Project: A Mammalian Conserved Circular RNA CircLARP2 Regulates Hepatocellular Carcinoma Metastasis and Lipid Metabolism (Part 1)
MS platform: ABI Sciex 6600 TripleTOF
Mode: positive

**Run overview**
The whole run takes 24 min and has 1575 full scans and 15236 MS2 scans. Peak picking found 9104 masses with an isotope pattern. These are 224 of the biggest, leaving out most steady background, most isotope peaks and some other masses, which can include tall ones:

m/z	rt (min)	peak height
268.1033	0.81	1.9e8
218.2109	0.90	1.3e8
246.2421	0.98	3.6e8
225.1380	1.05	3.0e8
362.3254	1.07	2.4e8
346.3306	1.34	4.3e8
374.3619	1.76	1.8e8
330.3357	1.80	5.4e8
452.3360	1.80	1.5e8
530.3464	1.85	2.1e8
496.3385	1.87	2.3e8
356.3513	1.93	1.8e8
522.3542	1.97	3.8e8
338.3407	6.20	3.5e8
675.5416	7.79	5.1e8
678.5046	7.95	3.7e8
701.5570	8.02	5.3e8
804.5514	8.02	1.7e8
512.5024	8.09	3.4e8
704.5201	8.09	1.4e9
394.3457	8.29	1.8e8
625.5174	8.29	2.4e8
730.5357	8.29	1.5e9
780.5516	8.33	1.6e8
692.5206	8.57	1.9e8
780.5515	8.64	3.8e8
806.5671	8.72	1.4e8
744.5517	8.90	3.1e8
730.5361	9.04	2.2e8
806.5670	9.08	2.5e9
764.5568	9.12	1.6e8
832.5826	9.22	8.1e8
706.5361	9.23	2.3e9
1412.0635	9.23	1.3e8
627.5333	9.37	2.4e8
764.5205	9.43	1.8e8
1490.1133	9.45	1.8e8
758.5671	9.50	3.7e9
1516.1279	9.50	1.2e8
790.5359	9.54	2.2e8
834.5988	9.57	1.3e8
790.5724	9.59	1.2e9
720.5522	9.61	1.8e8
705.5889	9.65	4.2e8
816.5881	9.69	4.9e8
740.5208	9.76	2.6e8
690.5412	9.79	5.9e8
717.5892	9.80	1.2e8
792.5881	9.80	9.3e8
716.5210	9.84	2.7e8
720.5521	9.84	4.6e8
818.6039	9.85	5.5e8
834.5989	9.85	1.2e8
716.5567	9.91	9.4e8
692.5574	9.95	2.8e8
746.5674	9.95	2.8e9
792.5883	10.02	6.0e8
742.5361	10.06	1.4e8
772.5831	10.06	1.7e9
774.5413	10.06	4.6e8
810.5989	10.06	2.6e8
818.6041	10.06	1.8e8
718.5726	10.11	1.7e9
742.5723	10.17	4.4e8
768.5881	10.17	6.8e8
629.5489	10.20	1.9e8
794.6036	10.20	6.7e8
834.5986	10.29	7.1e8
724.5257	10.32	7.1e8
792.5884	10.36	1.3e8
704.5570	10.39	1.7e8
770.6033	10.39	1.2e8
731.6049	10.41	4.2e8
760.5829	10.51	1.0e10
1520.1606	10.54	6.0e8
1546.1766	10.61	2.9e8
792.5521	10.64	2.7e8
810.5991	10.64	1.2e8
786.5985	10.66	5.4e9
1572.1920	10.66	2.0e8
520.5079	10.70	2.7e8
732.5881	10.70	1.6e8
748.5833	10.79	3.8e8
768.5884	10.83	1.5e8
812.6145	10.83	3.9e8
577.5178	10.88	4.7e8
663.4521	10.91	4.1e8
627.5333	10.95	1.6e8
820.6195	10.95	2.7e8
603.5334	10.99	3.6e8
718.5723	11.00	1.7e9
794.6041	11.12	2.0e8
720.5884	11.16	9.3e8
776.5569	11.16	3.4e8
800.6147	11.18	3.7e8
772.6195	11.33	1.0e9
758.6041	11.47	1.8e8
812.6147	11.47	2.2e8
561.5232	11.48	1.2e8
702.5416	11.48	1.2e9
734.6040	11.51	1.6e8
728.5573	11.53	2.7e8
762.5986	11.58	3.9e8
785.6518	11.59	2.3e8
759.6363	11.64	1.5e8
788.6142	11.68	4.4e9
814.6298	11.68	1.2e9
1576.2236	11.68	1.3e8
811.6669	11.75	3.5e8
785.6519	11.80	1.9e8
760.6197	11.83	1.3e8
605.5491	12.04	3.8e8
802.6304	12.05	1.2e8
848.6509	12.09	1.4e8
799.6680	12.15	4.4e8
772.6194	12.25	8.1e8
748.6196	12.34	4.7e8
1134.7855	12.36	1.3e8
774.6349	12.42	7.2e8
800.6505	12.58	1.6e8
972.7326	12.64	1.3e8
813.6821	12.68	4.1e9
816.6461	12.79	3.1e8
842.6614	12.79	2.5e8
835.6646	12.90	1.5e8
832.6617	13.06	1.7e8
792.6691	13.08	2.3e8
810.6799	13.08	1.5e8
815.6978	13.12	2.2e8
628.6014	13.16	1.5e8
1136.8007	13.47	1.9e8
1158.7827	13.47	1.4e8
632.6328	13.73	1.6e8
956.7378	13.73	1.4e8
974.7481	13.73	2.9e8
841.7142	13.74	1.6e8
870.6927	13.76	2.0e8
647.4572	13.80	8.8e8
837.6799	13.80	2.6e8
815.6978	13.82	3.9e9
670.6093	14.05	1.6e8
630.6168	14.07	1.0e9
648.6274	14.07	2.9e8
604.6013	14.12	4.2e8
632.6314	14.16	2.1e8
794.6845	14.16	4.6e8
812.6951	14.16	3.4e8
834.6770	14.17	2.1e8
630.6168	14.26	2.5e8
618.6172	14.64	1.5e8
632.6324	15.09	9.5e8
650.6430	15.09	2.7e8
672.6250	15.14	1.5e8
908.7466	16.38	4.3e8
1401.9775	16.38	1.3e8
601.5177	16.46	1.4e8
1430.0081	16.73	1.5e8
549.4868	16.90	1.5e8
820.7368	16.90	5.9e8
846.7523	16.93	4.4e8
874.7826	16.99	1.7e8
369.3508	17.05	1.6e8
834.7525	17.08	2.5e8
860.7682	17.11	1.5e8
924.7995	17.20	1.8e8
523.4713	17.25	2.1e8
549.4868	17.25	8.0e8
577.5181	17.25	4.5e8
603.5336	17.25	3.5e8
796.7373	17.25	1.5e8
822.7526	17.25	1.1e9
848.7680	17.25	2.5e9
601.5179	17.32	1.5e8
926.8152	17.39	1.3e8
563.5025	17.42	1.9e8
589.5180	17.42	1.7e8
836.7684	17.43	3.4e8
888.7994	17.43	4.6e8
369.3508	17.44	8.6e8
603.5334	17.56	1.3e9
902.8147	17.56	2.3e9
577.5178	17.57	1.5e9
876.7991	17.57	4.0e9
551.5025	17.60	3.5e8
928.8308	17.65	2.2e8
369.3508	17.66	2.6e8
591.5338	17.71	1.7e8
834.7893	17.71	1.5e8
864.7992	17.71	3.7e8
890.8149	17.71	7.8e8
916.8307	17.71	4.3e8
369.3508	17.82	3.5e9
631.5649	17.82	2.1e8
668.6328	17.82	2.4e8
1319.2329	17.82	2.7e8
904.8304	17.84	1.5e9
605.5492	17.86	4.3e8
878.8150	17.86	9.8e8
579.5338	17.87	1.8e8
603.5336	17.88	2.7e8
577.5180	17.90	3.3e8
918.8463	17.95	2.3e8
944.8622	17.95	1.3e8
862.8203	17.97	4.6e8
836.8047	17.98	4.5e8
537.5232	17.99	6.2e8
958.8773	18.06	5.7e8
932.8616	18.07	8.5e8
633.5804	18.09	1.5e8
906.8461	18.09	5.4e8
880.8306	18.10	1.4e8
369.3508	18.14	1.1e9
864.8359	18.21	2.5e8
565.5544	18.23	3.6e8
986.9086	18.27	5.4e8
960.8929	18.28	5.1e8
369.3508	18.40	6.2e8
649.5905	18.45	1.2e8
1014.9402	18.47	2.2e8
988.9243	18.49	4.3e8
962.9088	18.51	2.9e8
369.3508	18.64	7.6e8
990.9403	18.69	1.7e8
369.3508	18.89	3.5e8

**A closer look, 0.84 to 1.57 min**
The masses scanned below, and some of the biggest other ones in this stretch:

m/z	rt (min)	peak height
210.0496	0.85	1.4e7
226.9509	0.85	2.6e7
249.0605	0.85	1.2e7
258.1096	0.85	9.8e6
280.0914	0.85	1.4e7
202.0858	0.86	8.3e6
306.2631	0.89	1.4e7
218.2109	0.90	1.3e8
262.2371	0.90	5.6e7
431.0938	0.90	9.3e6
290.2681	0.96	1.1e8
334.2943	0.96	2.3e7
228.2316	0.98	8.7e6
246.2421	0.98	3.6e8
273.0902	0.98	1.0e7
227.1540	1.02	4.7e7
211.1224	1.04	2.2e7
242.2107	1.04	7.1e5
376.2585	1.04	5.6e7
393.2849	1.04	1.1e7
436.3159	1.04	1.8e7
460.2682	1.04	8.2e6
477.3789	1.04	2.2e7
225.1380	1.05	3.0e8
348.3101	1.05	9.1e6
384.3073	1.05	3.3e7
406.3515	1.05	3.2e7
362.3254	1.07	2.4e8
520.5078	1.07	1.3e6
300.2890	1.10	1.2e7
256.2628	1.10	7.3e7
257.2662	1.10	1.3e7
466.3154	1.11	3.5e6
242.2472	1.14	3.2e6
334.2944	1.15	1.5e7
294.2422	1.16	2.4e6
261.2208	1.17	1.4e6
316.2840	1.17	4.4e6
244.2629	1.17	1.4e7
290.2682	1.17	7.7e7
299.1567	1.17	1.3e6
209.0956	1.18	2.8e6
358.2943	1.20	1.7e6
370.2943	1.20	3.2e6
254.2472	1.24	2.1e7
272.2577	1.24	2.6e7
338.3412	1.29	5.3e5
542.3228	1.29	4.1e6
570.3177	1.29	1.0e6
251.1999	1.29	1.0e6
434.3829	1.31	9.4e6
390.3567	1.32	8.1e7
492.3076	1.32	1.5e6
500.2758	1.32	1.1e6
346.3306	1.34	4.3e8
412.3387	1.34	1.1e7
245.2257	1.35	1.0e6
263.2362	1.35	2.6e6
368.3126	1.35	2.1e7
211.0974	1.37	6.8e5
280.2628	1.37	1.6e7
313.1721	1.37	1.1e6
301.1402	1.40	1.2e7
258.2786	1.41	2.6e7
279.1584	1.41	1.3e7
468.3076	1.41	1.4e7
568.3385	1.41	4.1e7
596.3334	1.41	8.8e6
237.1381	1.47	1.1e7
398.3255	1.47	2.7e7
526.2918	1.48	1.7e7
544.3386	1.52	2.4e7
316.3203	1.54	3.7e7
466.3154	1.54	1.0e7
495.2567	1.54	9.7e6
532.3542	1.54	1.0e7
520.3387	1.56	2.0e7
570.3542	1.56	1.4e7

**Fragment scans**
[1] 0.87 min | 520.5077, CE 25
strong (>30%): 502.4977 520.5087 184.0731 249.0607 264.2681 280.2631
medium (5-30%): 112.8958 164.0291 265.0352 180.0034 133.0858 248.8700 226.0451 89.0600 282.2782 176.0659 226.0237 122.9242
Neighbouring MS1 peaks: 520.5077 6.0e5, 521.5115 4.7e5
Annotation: ceramide; Cer 18:1;O2/16:0; C34H67NO3; [M+H-H2O]+. Double-bond positions are not determined.
Peaks:
520.5087: precursor
502.4977: C34H64NO+ (loss of H2O)
280.2631: C18H34NO+
264.2681: C18H34N+

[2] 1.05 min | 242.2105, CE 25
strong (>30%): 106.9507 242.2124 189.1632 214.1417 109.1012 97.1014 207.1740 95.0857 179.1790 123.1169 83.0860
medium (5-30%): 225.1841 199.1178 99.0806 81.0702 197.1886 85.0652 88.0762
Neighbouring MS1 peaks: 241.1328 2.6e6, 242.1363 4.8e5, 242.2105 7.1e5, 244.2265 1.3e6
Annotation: Best ion formula, uncertain: C14H28NO2+.
Peaks:
242.2124: precursor
225.1841: C14H25O2+ (loss of NH3)
207.1740: C14H23O+ (loss of H2O + NH3)
189.1632: C14H21+ (loss of 2 H2O + NH3)
179.1790: C13H23+ (loss of CH5NO2)
123.1169: C9H15+
109.1012: C8H13+
99.0806: C6H11O+
97.1014: C7H13+
95.0857: C7H11+
88.0762: C4H10NO+
85.0652: C5H9O+
83.0860: C6H11+
81.0702: C6H9+

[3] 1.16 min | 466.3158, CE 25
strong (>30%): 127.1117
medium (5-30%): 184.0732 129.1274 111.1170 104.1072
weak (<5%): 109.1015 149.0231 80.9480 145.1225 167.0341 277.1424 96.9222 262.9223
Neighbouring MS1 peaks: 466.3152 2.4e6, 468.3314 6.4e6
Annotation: C26H44NO6+; most likely C26H40O6 as [M+NH4]+. No structure assigned.
Peaks:
129.1274: C8H17O+
127.1117: C8H15O+
111.1170: C8H15+

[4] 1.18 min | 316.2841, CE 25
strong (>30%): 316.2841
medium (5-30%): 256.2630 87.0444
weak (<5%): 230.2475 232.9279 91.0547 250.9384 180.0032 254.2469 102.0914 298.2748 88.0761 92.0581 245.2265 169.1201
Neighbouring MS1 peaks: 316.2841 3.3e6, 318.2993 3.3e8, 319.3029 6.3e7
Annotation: Composition C18H38NO3+; not identified further.
Peaks:
316.2841: precursor
256.2630: C16H34NO+ (loss of C2H4O2)
230.2475: C14H32NO+ (loss of C4H6O2)
91.0547: C7H7+
87.0444: C4H7O2+

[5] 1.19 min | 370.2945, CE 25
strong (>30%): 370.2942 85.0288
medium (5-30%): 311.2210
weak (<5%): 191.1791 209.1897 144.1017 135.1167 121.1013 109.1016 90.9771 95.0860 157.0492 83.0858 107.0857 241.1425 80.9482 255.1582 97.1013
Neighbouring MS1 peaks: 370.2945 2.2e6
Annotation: Fragments are those of a acylcarnitine. Mass fits CAR 14:1, C21H39NO4, as [M+H]+.
Peaks:
370.2942: precursor
311.2210: C18H31O4+ (loss of C3H9N)
209.1897: C14H25O+
191.1791: C14H23+
85.0288: C4H5O2+

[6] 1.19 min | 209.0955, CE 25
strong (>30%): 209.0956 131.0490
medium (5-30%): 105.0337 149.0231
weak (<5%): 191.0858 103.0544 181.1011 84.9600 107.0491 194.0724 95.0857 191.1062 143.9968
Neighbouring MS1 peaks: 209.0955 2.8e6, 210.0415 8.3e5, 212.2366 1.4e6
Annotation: Best structure, with high confidence: Chalcone, O=C(C=Cc1ccccc1)c1ccccc1 (C15H12O, [M+H]+). Class: Linear 1,3-diarylpropanoids.
Peaks:
209.0956: precursor
191.0858: C15H11+ (loss of H2O)
181.1011: C14H13+ (loss of CO)
131.0490: C9H7O+ (loss of C6H6)
105.0337: C7H5O+ benzoyl
103.0544: C8H7+ (*C=Cc1ccccc1)
Possible structures for C15H12O [M+H]+ (probability):
0.98 Chalcone, O=C(C=Cc1ccccc1)c1ccccc1
0.02 none of these

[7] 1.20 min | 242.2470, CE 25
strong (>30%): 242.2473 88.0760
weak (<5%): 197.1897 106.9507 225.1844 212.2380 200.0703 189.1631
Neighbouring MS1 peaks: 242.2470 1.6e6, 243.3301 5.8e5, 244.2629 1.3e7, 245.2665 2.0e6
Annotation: Composition C15H32NO+; not identified further. Possibly formed in the source.
Peaks:
242.2473: precursor
88.0760: C4H10NO+

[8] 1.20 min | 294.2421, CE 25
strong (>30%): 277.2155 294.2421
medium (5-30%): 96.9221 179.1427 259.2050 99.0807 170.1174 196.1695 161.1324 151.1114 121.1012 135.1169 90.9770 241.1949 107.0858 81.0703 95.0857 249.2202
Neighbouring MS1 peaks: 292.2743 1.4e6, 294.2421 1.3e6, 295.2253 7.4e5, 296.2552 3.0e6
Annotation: Composition C18H32NO2+; not identified further.
Peaks:
294.2421: precursor
277.2155: C18H29O2+ (loss of NH3)
259.2050: C18H27O+ (loss of H2O + NH3)
241.1949: C18H25+ (loss of 2 H2O + NH3)
196.1695: C12H22NO+ (loss of C6H10O)
179.1427: C12H19O+
170.1174: C9H16NO2+
161.1324: C12H17+
151.1114: C10H15O+
135.1169: C10H15+
121.1012: C9H13+
107.0858: C8H11+
99.0807: C6H11O+
95.0857: C7H11+
81.0703: C6H9+

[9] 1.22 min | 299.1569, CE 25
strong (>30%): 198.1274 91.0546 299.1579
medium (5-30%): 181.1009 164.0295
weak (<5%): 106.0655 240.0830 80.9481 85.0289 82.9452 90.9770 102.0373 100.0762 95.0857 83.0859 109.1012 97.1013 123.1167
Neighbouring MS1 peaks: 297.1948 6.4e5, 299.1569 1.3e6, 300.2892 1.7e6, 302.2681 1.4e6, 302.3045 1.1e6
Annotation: Composition C18H23N2S+; not identified further. Class: Benzene and substituted derivatives.
Peaks:
299.1579: precursor
198.1274: C14H16N+
181.1009: C14H13+
106.0655: C7H8N+
91.0546: C7H7+

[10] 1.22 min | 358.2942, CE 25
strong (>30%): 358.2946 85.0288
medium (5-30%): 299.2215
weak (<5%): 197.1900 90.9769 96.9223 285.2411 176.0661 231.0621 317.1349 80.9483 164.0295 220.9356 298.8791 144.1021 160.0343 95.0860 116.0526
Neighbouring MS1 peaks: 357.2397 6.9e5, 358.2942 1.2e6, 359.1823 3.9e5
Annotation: CAR 13:0, C20H39NO4, [M+H]+; acylcarnitine by its class-specific fragments.
Peaks:
358.2946: precursor
299.2215: C17H31O4+ (loss of C3H9N)
197.1900: C13H25O+
85.0288: C4H5O2+

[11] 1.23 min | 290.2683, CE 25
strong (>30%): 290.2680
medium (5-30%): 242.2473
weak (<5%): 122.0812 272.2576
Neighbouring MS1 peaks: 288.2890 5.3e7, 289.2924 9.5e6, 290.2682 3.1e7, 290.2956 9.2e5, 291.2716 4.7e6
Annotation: Composition C16H36NO3+; not identified further.
Peaks:
290.2680: precursor
242.2473: C15H32NO+ (loss of CH4O2)
122.0812: C4H12NO3+

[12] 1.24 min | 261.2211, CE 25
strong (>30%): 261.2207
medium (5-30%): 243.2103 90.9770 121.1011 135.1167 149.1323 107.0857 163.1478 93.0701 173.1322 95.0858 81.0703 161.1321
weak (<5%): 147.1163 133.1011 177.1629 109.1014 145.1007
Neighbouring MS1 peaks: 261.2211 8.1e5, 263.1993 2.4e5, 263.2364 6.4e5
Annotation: Composition C18H29O+; not identified further.
Peaks:
261.2207: precursor
243.2103: C18H27+ (loss of H2O)
173.1322: C13H17+ (loss of C5H12O)
163.1478: C12H19+ (loss of C6H10O)
161.1321: C12H17+
149.1323: C11H17+
147.1163: C11H15+
145.1007: C11H13+
135.1167: C10H15+
133.1011: C10H13+
121.1011: C9H13+
109.1014: C8H13+
107.0857: C8H11+
95.0858: C7H11+
93.0701: C7H9+
81.0703: C6H9+

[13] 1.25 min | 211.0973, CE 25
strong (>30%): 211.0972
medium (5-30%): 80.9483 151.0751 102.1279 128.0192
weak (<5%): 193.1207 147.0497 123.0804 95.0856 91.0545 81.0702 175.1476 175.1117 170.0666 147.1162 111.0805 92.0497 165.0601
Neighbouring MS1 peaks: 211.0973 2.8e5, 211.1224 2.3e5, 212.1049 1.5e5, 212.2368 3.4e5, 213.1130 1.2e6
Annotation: Best ion formula, uncertain: C11H15O4+.

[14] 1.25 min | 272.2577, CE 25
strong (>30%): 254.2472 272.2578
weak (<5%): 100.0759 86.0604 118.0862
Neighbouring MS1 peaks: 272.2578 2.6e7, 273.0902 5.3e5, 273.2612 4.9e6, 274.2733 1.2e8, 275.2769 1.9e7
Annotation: Composition C16H34NO2+; not identified further. Possibly formed in the source.
Peaks:
272.2578: precursor
254.2472: C16H32NO+ (loss of H2O)

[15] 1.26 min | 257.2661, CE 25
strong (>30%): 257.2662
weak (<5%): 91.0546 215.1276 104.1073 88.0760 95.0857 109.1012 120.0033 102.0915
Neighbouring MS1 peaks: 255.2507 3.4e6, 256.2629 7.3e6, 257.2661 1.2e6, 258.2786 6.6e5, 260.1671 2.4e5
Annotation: C16H34NO+; most likely C16H33NO as [M+H]+. No structure assigned. What was isolated is the M+1 isotope of that ion.

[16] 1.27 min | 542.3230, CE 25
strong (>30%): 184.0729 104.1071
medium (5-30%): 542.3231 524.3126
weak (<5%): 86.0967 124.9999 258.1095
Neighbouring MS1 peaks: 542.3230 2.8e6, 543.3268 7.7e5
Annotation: [M+H]+ of LPC 20:5, C28H48NO7P (rule-based lipid annotation).
Peaks:
542.3231: precursor
524.3126: C28H47NO6P+ (loss of H2O)
184.0729: C5H15NO4P+
104.1071: C5H14NO+
86.0967: C5H12N+

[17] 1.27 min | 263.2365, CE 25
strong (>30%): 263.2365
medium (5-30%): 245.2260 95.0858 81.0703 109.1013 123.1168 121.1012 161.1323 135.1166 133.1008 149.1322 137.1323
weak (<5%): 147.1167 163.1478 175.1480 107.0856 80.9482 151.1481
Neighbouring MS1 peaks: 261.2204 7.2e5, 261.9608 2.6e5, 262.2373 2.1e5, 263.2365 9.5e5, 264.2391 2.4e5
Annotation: Composition C18H31O+; not identified further.
Peaks:
263.2365: precursor
245.2260: C18H29+ (loss of H2O)
175.1480: C13H19+ (loss of C5H12O)
163.1478: C12H19+
161.1323: C12H17+
151.1481: C11H19+
149.1322: C11H17+
147.1167: C11H15+
137.1323: C10H17+
135.1166: C10H15+
133.1008: C10H13+
123.1168: C9H15+
121.1012: C9H13+
109.1013: C8H13+
107.0856: C8H11+
95.0858: C7H11+
81.0703: C6H9+

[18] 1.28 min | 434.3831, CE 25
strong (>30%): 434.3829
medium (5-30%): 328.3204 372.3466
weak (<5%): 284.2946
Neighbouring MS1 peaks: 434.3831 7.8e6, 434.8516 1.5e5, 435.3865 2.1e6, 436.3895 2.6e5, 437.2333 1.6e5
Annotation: C24H52NO5+; most likely C24H51NO5 as [M+H]+. No structure assigned. Class: Organonitrogen compounds.
Peaks:
434.3829: precursor
372.3466: C22H46NO3+ (loss of C2H6O2)
328.3204: C20H42NO2+
284.2946: C18H38NO+
Possible structures for C24H51NO5 [M+H]+ (probability):
0.21 CCCCCCCCCCCCCCN(CCOCCO)CCOCCOCCO (in silico)
0.79 none of these

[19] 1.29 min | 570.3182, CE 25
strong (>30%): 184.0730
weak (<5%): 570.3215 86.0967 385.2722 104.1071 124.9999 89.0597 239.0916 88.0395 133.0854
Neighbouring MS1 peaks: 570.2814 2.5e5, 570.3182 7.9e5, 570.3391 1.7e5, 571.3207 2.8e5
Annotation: Composition C29H49NO8P+; not identified further.
Peaks:
570.3215: precursor
184.0730: C5H15NO4P+

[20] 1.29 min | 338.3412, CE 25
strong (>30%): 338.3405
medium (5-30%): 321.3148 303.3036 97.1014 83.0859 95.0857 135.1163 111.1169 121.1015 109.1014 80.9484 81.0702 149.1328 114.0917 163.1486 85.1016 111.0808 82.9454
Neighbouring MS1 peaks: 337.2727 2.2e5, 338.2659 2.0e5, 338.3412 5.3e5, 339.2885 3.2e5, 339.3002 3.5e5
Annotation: C22H44NO+; most likely C22H43NO as [M+H]+. No structure assigned. Class: Fatty Acyls.
Peaks:
338.3405: precursor
321.3148: C22H41O+ (loss of NH3)
163.1486: C12H19+
149.1328: C11H17+
135.1163: C10H15+
121.1015: C9H13+
114.0917: C6H12NO+
111.1169: C8H15+
111.0808: C7H11O+
109.1014: C8H13+
97.1014: C7H13+
95.0857: C7H11+
85.1016: C6H13+
83.0859: C6H11+
81.0702: C6H9+

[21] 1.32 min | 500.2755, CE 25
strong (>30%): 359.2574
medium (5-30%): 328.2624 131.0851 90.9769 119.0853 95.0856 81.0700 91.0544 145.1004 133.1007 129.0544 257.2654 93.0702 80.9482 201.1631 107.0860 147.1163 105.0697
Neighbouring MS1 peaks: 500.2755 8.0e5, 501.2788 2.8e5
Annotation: Fragments are those of a lysophosphatidylethanolamine. Mass fits LPE 20:5, C25H42NO7P, as [M+H]+. Double-bond position and branching are not determined.
Peaks:
359.2574: C23H35O3+
201.1631: C15H21+
147.1163: C11H15+
145.1004: C11H13+
133.1007: C10H13+
131.0851: C10H11+
129.0544: C6H9O3+
119.0853: C9H11+
107.0860: C8H11+
105.0697: C8H9+
95.0856: C7H11+
93.0702: C7H9+
91.0544: C7H7+
81.0700: C6H9+

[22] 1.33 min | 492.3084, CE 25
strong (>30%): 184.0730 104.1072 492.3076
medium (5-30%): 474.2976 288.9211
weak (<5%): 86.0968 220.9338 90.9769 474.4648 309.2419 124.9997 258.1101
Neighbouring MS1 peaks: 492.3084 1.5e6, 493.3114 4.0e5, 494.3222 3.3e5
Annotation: LPC 16:2, C24H46NO7P, [M+H]+; lysophosphatidylcholine by its class-specific fragments. Double-bond position and branching are not determined.
Peaks:
492.3076: precursor
474.2976: C24H45NO6P+ (loss of H2O)
184.0730: C5H15NO4P+
104.1072: C5H14NO+
86.0968: C5H12N+

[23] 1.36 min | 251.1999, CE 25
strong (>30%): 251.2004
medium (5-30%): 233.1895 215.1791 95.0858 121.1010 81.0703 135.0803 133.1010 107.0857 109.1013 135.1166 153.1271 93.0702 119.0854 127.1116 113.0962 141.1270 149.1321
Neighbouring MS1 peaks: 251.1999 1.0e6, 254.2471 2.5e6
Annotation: Composition C16H27O2+; not identified further.
Peaks:
251.2004: precursor
233.1895: C16H25O+ (loss of H2O)
215.1791: C16H23+ (loss of 2 H2O)
153.1271: C10H17O+ (loss of C6H10O)
149.1321: C11H17+
141.1270: C9H17O+
135.1166: C10H15+
135.0803: C9H11O+
133.1010: C10H13+
127.1116: C8H15O+
121.1010: C9H13+
119.0854: C9H11+
113.0962: C7H13O+
109.1013: C8H13+
107.0857: C8H11+
95.0858: C7H11+
93.0702: C7H9+
81.0703: C6H9+

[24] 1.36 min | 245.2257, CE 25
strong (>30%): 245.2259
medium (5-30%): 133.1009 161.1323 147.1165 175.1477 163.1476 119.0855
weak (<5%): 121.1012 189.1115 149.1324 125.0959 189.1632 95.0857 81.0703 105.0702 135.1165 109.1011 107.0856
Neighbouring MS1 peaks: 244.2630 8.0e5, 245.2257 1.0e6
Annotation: Elutes with scan 17, and together they fit one molecule, C18H30O, as [M+H]+ there and [M+H-H2O]+ here. So this ion is probably C18H29+.
Peaks:
245.2259: precursor
189.1632: C14H21+ (loss of C4H8)
175.1477: C13H19+ (loss of C5H10)
163.1476: C12H19+ (loss of C6H10)
161.1323: C12H17+ (loss of C6H12)
149.1324: C11H17+ (loss of C7H12)
147.1165: C11H15+ (loss of C7H14)
135.1165: C10H15+
133.1009: C10H13+
121.1012: C9H13+
119.0855: C9H11+
109.1011: C8H13+
107.0856: C8H11+
105.0702: C8H9+
95.0857: C7H11+
81.0703: C6H9+

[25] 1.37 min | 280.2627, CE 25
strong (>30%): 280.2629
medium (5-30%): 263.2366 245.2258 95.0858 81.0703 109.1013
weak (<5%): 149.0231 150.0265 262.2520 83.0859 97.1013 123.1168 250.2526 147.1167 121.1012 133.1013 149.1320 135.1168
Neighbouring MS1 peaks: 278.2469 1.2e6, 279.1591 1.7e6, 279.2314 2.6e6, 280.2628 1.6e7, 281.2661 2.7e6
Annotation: Elutes with scan 17, and the two masses fit one molecule, C18H30O, as [M+H]+ there and [M+NH4]+ here. That would make the ion C18H34NO+.
Peaks:
280.2629: precursor
263.2366: C18H31O+ (loss of NH3)
250.2526: C17H32N+ (loss of CH2O)
245.2258: C18H29+ (loss of H2O + NH3)
149.1320: C11H17+
147.1167: C11H15+
135.1168: C10H15+
133.1013: C10H13+
123.1168: C9H15+
121.1012: C9H13+
109.1013: C8H13+
97.1013: C7H13+
95.0858: C7H11+
83.0859: C6H11+
81.0703: C6H9+

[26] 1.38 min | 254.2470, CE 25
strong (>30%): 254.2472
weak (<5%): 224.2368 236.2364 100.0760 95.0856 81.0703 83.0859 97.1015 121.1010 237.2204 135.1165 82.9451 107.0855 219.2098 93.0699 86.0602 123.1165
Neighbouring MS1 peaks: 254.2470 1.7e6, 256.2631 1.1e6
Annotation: Elutes with scan 14, which has this ion among its fragments, so it may be a piece formed before the scan. From this scan alone: Composition C16H32NO+; not identified further. Possibly formed in the source.
Peaks:
254.2472: precursor
224.2368: C15H30N+ (loss of CH2O)
135.1165: C10H15+
123.1165: C9H15+
121.1010: C9H13+
107.0855: C8H11+
100.0760: C5H10NO+
97.1015: C7H13+
95.0856: C7H11+
93.0699: C7H9+
86.0602: C4H8NO+
83.0859: C6H11+
81.0703: C6H9+

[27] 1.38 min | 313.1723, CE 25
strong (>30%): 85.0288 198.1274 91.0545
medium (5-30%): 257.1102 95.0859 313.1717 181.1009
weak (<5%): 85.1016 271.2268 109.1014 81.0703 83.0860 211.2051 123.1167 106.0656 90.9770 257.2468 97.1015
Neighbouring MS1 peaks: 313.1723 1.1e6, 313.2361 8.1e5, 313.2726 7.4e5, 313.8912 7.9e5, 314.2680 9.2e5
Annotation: Small ions: 95.0859 C7H11+, 91.0545 C7H7+, 85.0288 C4H5O2+. The spectrum may be mixed.

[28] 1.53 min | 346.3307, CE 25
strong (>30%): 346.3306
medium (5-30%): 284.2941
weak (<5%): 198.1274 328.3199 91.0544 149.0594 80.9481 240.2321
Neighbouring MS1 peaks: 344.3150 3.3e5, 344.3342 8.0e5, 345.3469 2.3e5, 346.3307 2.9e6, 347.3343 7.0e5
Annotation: Composition C20H44NO3+; not identified further.
Peaks:
346.3306: precursor
284.2941: C18H38NO+ (loss of C2H6O2)
91.0544: C7H7+
Possible structures for C20H43NO3 [M+H]+ (probability):
0.38 2-[2-(2-hydroxyethoxy)ethyl-tetradecylamino]ethanol, CCCCCCCCCCCCCCN(CCO)CCOCCO
0.62 none of these

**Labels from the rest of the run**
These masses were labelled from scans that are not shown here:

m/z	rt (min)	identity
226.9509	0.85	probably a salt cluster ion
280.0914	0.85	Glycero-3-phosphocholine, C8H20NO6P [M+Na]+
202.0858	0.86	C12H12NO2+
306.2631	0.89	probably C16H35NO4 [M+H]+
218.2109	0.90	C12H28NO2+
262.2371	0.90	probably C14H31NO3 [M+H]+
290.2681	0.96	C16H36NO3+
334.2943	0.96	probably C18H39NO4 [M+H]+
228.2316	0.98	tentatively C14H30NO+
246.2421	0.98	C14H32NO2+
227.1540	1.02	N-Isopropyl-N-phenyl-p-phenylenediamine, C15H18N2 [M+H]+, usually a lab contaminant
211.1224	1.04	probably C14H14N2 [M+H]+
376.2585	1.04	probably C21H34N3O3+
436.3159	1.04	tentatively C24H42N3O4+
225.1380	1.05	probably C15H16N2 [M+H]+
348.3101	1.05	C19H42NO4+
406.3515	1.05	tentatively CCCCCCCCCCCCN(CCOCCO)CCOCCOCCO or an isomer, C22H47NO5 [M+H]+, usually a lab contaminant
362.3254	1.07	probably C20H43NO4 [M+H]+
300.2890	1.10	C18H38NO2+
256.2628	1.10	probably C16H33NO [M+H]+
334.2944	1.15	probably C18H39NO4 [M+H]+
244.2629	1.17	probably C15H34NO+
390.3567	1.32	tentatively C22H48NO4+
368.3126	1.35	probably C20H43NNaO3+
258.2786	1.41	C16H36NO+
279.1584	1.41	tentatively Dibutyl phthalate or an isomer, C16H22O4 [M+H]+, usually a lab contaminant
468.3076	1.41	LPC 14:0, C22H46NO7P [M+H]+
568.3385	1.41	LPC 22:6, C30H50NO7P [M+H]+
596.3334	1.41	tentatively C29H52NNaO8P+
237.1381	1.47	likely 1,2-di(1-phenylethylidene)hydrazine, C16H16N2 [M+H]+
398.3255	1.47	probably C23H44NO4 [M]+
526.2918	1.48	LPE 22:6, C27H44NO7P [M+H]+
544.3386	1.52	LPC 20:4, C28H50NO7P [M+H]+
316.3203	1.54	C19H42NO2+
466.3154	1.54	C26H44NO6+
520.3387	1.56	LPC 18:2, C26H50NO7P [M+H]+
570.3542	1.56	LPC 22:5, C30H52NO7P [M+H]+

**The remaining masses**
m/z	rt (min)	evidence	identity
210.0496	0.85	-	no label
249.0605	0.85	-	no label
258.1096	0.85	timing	probably [M+H]+ of the molecule that gives 280.0914 (Glycero-3-phosphocholine)
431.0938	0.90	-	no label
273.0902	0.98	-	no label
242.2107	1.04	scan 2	tentatively C14H28NO2+
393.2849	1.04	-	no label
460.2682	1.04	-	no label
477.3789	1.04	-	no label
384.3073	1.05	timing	probably [M+Na]+ of the molecule that gives 362.3254 (C20H43NO4)
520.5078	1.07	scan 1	Cer 18:1;O2/16:0, C34H67NO3 [M+H-H2O]+
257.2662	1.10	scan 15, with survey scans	probably an isotope peak of 256.2628
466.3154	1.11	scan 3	probably C26H40O6 [M+NH4]+
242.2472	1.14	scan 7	C15H32NO+
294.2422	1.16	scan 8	C18H32NO2+
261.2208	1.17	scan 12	C18H29O+
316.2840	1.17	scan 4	C18H38NO3+
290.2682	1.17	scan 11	C16H36NO3+
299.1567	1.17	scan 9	C18H23N2S+
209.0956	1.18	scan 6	Chalcone, C15H12O [M+H]+
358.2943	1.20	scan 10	CAR 13:0, C20H39NO4 [M+H]+
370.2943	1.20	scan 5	CAR 14:1, C21H39NO4 [M+H]+
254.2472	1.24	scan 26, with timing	C16H32NO+, probably an in-source fragment of the molecule that gives 272.2577 (C16H34NO2+)
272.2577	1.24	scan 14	C16H34NO2+
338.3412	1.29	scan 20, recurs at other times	probably C22H43NO [M+H]+ (perhaps background, or a peak's tail)
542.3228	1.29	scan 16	LPC 20:5, C28H48NO7P [M+H]+
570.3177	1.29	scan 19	C29H49NO8P+
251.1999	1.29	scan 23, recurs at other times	C16H27O2+ (perhaps background, or a peak's tail)
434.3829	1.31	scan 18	probably C24H51NO5 [M+H]+
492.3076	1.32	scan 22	LPC 16:2, C24H46NO7P [M+H]+
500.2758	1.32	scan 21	LPE 20:5, C25H42NO7P [M+H]+
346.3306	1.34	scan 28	C20H44NO3+
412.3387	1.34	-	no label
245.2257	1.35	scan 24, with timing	probably [M+H-H2O]+ of the molecule that gives 280.2628 (C18H30O)
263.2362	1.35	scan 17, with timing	probably [M+H]+ of the molecule that gives 280.2628 (C18H30O)
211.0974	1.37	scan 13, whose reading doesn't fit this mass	no label
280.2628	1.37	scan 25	C18H34NO+, which with 263.2362 and 245.2257 fits [M+NH4]+ of C18H30O
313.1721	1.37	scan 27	no label
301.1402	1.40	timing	probably [M+Na]+ of the molecule that gives 279.1584 (tentatively Dibutyl phthalate or an isomer), usually a lab contaminant
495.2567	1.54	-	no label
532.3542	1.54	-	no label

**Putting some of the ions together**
- At 0.85 min, 2 masses probably come from one molecule, Glycero-3-phosphocholine (C8H20NO6P): 280.0914 [M+Na]+ and 258.1096 [M+H]+.
- At 1.07 min, 2 masses probably come from one molecule, C20H43NO4: 362.3254 [M+H]+ and 384.3073 [M+Na]+.
- At 1.37 min, 3 masses probably come from one molecule, C18H30O: 280.2628 [M+NH4]+, 263.2362 [M+H]+ and 245.2257 [M+H-H2O]+.
- At 1.41 min, 2 masses probably come from one molecule, tentatively Dibutyl phthalate or an isomer (C16H22O4), usually a lab contaminant: 279.1584 [M+H]+ and 301.1402 [M+Na]+.